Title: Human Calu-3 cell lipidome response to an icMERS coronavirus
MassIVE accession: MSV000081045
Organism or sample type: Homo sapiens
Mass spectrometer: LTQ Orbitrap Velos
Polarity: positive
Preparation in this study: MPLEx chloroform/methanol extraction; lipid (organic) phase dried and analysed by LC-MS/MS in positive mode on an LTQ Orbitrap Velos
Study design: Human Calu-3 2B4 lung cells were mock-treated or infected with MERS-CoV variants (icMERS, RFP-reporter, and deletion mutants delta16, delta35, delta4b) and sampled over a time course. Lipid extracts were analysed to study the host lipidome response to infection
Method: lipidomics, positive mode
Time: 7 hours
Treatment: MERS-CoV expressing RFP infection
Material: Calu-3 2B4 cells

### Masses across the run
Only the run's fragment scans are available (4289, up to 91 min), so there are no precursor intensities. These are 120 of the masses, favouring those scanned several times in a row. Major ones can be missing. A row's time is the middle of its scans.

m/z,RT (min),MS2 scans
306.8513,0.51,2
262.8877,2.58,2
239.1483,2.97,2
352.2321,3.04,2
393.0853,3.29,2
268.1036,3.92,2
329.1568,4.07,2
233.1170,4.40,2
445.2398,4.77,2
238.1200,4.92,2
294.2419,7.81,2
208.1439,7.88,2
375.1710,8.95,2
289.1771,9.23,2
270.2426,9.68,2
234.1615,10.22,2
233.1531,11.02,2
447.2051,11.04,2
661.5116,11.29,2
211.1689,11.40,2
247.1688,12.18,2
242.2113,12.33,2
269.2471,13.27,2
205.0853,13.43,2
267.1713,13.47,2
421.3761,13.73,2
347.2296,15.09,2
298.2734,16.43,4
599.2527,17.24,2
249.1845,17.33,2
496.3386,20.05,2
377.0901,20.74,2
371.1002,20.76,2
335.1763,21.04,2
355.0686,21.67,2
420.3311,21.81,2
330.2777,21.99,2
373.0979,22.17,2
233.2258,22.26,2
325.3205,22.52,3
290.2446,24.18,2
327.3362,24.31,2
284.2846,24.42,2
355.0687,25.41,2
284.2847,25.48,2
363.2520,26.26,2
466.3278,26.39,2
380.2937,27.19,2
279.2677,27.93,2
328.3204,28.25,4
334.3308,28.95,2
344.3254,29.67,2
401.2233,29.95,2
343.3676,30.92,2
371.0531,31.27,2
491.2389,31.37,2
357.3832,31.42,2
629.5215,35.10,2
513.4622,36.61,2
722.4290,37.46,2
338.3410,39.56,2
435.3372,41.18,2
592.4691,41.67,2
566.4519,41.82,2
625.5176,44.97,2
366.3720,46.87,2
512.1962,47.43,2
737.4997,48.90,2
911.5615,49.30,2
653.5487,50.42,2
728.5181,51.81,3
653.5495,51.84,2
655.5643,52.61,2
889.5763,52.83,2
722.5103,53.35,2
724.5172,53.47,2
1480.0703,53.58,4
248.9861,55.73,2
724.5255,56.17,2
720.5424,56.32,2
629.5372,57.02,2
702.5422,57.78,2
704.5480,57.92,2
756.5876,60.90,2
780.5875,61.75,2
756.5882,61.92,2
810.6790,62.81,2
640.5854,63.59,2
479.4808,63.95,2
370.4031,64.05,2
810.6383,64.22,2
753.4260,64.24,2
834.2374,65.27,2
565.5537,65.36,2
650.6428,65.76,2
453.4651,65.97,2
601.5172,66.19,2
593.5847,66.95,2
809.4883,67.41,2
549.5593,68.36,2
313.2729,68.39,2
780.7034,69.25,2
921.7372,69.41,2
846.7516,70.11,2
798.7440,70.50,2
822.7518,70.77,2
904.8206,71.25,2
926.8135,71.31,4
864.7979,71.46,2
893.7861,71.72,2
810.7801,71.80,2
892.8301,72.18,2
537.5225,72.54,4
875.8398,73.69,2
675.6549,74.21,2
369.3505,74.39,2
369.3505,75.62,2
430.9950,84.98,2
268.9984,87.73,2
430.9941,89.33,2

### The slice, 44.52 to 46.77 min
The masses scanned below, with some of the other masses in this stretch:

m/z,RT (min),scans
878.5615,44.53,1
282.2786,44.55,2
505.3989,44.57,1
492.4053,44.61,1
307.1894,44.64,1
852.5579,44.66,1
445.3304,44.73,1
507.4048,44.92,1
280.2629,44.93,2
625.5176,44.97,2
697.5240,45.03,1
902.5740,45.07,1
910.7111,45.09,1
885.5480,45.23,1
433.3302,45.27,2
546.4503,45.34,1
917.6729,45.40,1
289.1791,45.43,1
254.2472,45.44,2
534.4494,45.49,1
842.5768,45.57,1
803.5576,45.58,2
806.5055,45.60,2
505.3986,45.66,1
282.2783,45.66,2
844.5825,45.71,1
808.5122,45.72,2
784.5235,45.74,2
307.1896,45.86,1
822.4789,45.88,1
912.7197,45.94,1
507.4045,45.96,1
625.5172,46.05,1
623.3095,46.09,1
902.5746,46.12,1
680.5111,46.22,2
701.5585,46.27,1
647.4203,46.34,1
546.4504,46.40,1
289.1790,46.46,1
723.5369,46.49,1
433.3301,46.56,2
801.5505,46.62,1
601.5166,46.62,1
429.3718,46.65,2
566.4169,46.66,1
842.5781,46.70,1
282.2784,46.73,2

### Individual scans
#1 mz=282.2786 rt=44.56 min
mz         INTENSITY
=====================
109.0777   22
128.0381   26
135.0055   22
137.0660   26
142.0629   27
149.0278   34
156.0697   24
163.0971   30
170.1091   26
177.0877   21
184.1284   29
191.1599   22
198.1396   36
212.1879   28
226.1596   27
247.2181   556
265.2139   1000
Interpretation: Composition C18H36NO+; not identified further. A better scan would help confirm this. Much of the strong signal is not assigned to this ion.

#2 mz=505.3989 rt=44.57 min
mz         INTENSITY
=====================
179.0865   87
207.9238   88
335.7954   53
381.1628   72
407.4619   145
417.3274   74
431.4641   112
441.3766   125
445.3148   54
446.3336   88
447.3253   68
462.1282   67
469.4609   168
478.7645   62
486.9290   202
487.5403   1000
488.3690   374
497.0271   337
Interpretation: Best ion formula, uncertain: C30H53N2O4+. A better scan would help confirm this.

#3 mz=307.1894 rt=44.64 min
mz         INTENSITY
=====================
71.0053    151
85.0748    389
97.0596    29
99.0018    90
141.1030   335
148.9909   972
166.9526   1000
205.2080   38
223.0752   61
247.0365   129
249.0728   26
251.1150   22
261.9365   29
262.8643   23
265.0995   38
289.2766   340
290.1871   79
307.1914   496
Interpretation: Composition C18H27O4+; not identified further. A better scan would help confirm this. Much of the strong signal is not assigned to this ion.

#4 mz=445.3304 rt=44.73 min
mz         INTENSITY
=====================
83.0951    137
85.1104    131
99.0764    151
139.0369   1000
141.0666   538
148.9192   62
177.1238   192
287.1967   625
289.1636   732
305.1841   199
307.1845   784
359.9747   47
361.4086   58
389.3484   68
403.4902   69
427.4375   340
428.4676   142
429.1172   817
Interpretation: Best ion formula, uncertain: C28H45O4+. A better scan would help confirm this. Much of the strong signal is not assigned to this ion.

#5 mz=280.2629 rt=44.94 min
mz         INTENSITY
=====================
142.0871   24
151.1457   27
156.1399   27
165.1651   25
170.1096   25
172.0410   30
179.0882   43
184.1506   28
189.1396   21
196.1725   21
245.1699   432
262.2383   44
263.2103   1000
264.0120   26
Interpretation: Composition C18H34NO+; not identified further. A better scan would help confirm this. Much of the strong signal is not assigned to this ion.

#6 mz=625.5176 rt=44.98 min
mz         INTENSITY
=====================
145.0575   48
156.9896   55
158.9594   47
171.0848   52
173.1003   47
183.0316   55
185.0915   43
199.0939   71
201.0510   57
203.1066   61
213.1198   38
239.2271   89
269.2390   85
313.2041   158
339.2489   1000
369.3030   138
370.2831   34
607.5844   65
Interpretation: Best ion formula, uncertain: C41H69O4+. A better scan would help confirm this. Much of the strong signal is not assigned to this ion.

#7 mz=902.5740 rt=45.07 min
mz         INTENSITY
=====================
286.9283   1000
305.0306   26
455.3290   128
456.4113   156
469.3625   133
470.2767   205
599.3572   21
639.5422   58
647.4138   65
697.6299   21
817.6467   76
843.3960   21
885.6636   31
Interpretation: Best ion formula, uncertain: C47H85NO13P+. Another ion of the same compound would help confirm this.

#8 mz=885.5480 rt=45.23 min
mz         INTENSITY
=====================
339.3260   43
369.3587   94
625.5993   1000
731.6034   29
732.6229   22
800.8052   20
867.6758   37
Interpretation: Best ion formula, uncertain: C47H82O13P+. A better scan would help confirm this. Much of the strong signal is not assigned to this ion.

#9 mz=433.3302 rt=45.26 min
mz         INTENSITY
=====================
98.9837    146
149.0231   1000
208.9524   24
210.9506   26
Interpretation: Ion C27H45O4+, likely [M+H]+ of C27H44O4; structure open. Confidence 0.76. Likely class: Benzene and substituted derivatives.
Peaks:
- 149.0231: C8H5O3+
Chance of each structure for C27H44O4 [M+H]+:
- 10% 2-O-decyl 1-O-nonyl benzene-1,2-dicarboxylate, CCCCCCCCCCOC(=O)c1ccccc1C(=O)OCCCCCCCCC
- 90% not listed

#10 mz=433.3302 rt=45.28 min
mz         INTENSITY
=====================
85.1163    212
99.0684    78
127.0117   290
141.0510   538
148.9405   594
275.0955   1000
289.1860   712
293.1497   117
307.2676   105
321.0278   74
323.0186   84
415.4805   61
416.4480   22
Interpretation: Best ion formula, uncertain: C27H45O4+. A better scan would help confirm this. Much of the strong signal is not assigned to this ion.

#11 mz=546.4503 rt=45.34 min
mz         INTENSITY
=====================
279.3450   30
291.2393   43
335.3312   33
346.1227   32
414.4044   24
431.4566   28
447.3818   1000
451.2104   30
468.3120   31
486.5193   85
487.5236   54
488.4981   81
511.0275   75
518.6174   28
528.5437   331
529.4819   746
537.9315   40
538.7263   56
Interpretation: Best ion formula, uncertain: C34H60NO4+.

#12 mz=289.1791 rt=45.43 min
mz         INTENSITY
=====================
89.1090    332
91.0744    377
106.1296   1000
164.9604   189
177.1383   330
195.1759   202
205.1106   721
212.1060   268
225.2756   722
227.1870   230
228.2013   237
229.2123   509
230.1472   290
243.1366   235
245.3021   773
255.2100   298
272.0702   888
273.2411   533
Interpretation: Best ion formula, uncertain: C18H25O3+. Much of the strong signal is not assigned to this ion.

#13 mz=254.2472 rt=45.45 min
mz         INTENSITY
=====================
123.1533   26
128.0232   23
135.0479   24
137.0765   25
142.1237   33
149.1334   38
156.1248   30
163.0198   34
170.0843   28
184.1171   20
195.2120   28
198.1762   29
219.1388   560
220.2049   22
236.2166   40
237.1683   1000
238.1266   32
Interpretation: Composition C16H32NO+; not identified further. A better scan would help confirm this. Much of the strong signal is not assigned to this ion.

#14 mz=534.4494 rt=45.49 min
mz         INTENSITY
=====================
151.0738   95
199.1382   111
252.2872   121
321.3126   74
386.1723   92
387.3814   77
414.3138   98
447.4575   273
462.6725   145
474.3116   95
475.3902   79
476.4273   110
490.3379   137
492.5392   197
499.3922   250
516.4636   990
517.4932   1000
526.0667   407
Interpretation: Best ion formula, uncertain: C33H60NO4+. A better scan would help confirm this.

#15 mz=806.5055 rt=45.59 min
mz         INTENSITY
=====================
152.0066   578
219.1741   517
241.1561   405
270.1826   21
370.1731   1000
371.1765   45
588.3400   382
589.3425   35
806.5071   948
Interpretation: [M+Na]+ of C48H69N3O6; a weak lead is CC(C)Cc1cc(Cn2c(=O)n(Cc3cc(CC(C)C)c(O)c(C(C)(C)C)c3)c(=O)n(Cc3cc(CC(C)C)c(O)c(C(C)(C)C)c3)c2=O)cc(C(C)(C)C)c1O or something close to it. Confidence 0.50. Likely class: Benzene and substituted derivatives.
Peaks:
- 806.5071: precursor
- 370.1731: C18H25N3NaO4+
- 241.1561: C15H22NaO+
- 219.1741: C15H23O+
- 152.0066: C3H3N3NaO3+

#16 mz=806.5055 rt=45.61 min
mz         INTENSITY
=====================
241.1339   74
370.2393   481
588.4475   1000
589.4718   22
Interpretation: Ion C48H69N3NaO6+, likely [M+Na]+ of C48H69N3O6; structure open. A better scan would help confirm this. Confidence 0.75.
Peaks:
- 588.4475: C36H59N3NaO2+
- 370.2393: C26H30N2+•
- 241.1339: C15H17N2O+

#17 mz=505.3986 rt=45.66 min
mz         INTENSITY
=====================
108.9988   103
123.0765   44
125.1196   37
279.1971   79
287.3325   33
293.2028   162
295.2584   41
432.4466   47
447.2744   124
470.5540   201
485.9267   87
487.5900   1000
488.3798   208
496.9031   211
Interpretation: Best ion formula, uncertain: C30H53N2O4+. A better scan would help confirm this.

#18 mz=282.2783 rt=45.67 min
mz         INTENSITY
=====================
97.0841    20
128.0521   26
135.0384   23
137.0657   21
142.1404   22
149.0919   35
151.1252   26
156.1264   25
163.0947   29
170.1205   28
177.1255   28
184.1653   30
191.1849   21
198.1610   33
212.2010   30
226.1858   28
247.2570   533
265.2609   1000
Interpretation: Composition C18H36NO+; not identified further. A better scan would help confirm this. Much of the strong signal is not assigned to this ion.

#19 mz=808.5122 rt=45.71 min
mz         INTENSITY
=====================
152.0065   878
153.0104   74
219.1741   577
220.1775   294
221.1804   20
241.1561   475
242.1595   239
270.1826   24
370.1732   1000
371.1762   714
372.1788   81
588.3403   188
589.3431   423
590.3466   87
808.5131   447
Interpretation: Best ion formula, uncertain: C48H69N3NaO6+. The selected precursor is its M+2 isotope peak. Confidence 0.57.

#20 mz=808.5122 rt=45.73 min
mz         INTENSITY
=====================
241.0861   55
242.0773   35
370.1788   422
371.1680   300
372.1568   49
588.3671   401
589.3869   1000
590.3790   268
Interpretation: Best ion formula, uncertain: C48H69N3NaO6+. The selected precursor is its M+2 isotope peak. Confidence 0.59.

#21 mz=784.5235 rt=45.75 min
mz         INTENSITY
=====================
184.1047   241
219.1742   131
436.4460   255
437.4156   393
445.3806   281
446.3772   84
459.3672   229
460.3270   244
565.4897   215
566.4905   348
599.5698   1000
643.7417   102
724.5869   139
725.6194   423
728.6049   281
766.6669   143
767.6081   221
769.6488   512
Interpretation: Best ion formula, uncertain: C48H70N3O6+. Another ion of the same compound would help confirm this. Much of the strong signal is not assigned to this ion.

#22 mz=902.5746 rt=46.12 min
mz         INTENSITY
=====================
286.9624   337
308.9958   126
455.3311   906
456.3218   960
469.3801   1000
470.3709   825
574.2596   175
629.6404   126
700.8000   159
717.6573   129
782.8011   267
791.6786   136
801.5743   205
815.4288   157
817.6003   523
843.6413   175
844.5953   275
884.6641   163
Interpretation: Best ion formula, uncertain: C47H85NO13P+. Another ion of the same compound would help confirm this.

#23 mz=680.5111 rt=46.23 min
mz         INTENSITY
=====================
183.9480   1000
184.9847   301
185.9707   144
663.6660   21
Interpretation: Reads as inorganic or metal-containing ion. Confidence 0.65.

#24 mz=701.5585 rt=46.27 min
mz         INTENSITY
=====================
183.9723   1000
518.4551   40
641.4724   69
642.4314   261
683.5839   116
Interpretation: Best ion formula, uncertain: C39H78N2O6P+. Another ion of the same compound would help confirm this. Much of the strong signal is not assigned to this ion.

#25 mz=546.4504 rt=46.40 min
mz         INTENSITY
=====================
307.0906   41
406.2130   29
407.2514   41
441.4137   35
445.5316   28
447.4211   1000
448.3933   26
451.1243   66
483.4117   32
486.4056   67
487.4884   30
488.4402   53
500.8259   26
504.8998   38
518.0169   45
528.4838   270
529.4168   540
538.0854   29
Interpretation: Best ion formula, uncertain: C34H60NO4+. Confidence 0.56.
Peaks:
- 447.4211: C30H55O2+ (loss of C4H5NO2)

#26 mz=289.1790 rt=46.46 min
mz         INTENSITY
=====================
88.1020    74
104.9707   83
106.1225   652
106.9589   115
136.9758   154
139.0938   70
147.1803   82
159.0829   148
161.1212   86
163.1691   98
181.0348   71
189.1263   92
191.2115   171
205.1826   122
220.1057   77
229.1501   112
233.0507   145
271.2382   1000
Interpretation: Best ion formula, uncertain: C18H25O3+. A better scan would help confirm this.

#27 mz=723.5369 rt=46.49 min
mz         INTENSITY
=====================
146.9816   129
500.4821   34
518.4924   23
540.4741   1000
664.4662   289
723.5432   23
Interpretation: Tentatively the lipid SM 34:2;O2 (C39H77N2O6P, [M+Na]+). Confidence 0.54.
Peaks:
- 723.5432: precursor
- 664.4662: C36H68NNaO6P+ (loss of C3H9N)
- 146.9816: C2H5NaO4P+

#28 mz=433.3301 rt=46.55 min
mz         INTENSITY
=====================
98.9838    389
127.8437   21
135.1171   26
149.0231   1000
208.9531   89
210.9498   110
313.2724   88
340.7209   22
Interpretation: Best ion formula, uncertain: C27H45O4+. Confidence 0.58.
Peaks:
- 313.2724: C19H37O3+ (loss of C8H8O)
- 149.0231: C8H5O3+
Chance of each structure for C27H44O4 [M+H]+:
- 16% 2-O-decyl 1-O-nonyl benzene-1,2-dicarboxylate, CCCCCCCCCCOC(=O)c1ccccc1C(=O)OCCCCCCCCC
- 84% not listed

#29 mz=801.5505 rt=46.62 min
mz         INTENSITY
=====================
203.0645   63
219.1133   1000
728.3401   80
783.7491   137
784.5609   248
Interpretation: Best ion formula, uncertain: C48H73N4O6+. Another ion of the same compound would help confirm this. Confidence 0.72.
Peaks:
- 219.1133: C12H15N2O2+

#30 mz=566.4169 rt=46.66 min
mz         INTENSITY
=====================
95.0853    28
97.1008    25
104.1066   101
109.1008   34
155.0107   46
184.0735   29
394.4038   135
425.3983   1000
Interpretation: lysophosphatidylethanolamine; LPE 24:0; C29H60NO7P; [M+H]+.
Peaks:
- 425.3983: C27H53O3+ (loss of C2H8NO4P)
- 394.4038: C26H52NO+ (loss of C3H9O6P)
- 155.0107: C3H8O5P+

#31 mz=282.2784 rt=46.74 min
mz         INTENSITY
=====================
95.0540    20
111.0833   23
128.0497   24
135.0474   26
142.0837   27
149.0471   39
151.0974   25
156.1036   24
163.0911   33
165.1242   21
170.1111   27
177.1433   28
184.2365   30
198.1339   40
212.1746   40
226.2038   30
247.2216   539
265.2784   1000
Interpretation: Composition C18H36NO+; not identified further. A better scan would help confirm this.

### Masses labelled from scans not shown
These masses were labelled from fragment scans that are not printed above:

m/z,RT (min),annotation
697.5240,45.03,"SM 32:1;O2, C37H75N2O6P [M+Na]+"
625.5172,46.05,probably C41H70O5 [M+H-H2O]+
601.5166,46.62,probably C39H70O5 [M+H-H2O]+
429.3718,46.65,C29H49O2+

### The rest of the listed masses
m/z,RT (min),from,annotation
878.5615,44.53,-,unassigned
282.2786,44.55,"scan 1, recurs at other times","probably C18H36NO+ (the spectrum may be mixed) (perhaps background, or a peak's tail)"
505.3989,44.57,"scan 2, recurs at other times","tentatively C30H53N2O4+ (perhaps background, or a peak's tail)"
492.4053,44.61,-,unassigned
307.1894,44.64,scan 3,probably C18H27O4+ (the spectrum may be mixed)
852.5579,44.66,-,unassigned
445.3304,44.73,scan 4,tentatively C28H45O4+ (the spectrum may be mixed)
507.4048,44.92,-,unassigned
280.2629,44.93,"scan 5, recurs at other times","probably C18H34NO+ (the spectrum may be mixed) (perhaps background, or a peak's tail)"
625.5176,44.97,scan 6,tentatively C41H69O4+ (the spectrum may be mixed)
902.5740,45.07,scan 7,tentatively C47H85NO13P+
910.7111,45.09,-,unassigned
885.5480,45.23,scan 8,tentatively C47H82O13P+ (the spectrum may be mixed)
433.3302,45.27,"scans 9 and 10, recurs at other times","probably C27H44O4 [M+H]+ (perhaps background, or a peak's tail)"
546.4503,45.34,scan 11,tentatively C34H60NO4+
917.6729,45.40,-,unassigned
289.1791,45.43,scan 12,tentatively C18H25O3+ (the spectrum may be mixed)
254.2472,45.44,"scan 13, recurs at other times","probably C16H32NO+ (the spectrum may be mixed) (perhaps background, or a peak's tail)"
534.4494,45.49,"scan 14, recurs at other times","tentatively C33H60NO4+ (perhaps background, or a peak's tail)"
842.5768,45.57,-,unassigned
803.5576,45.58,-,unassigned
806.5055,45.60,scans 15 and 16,"tentatively CC(C)Cc1cc(Cn2c(=O)n(Cc3cc(CC(C)C)c(O)c(C(C)(C)C)c3)c(=O)n(Cc3cc(CC(C)C)c(O)c(C(C)(C)C)c3)c2=O)cc(C(C)(C)C)c1O or an isomer, C48H69N3O6 [M+Na]+, usually a lab contaminant"
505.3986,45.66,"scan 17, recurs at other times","tentatively C30H53N2O4+ (perhaps background, or a peak's tail)"
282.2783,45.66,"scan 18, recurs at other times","probably C18H36NO+ (the spectrum may be mixed) (perhaps background, or a peak's tail)"
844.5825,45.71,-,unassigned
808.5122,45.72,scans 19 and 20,perhaps an isotope peak of C48H69N3NaO6+
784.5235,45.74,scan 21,tentatively C48H70N3O6+ (the spectrum may be mixed)
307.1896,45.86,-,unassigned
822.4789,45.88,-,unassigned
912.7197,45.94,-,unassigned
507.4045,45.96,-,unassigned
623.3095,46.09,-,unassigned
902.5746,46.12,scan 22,tentatively C47H85NO13P+
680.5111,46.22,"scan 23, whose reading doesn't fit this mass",unassigned
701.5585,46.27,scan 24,tentatively C39H78N2O6P+ (the spectrum may be mixed)
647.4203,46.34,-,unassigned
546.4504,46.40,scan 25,tentatively C34H60NO4+
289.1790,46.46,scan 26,tentatively C18H25O3+
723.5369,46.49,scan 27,"tentatively SM 34:2;O2, C39H77N2O6P [M+Na]+"
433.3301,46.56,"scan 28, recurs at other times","tentatively C27H45O4+ (perhaps background, or a peak's tail)"
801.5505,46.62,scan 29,tentatively C48H73N4O6+
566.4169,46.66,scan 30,"LPE 24:0, C29H60NO7P [M+H]+"
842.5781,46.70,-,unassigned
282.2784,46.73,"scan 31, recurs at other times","probably C18H36NO+ (perhaps background, or a peak's tail)"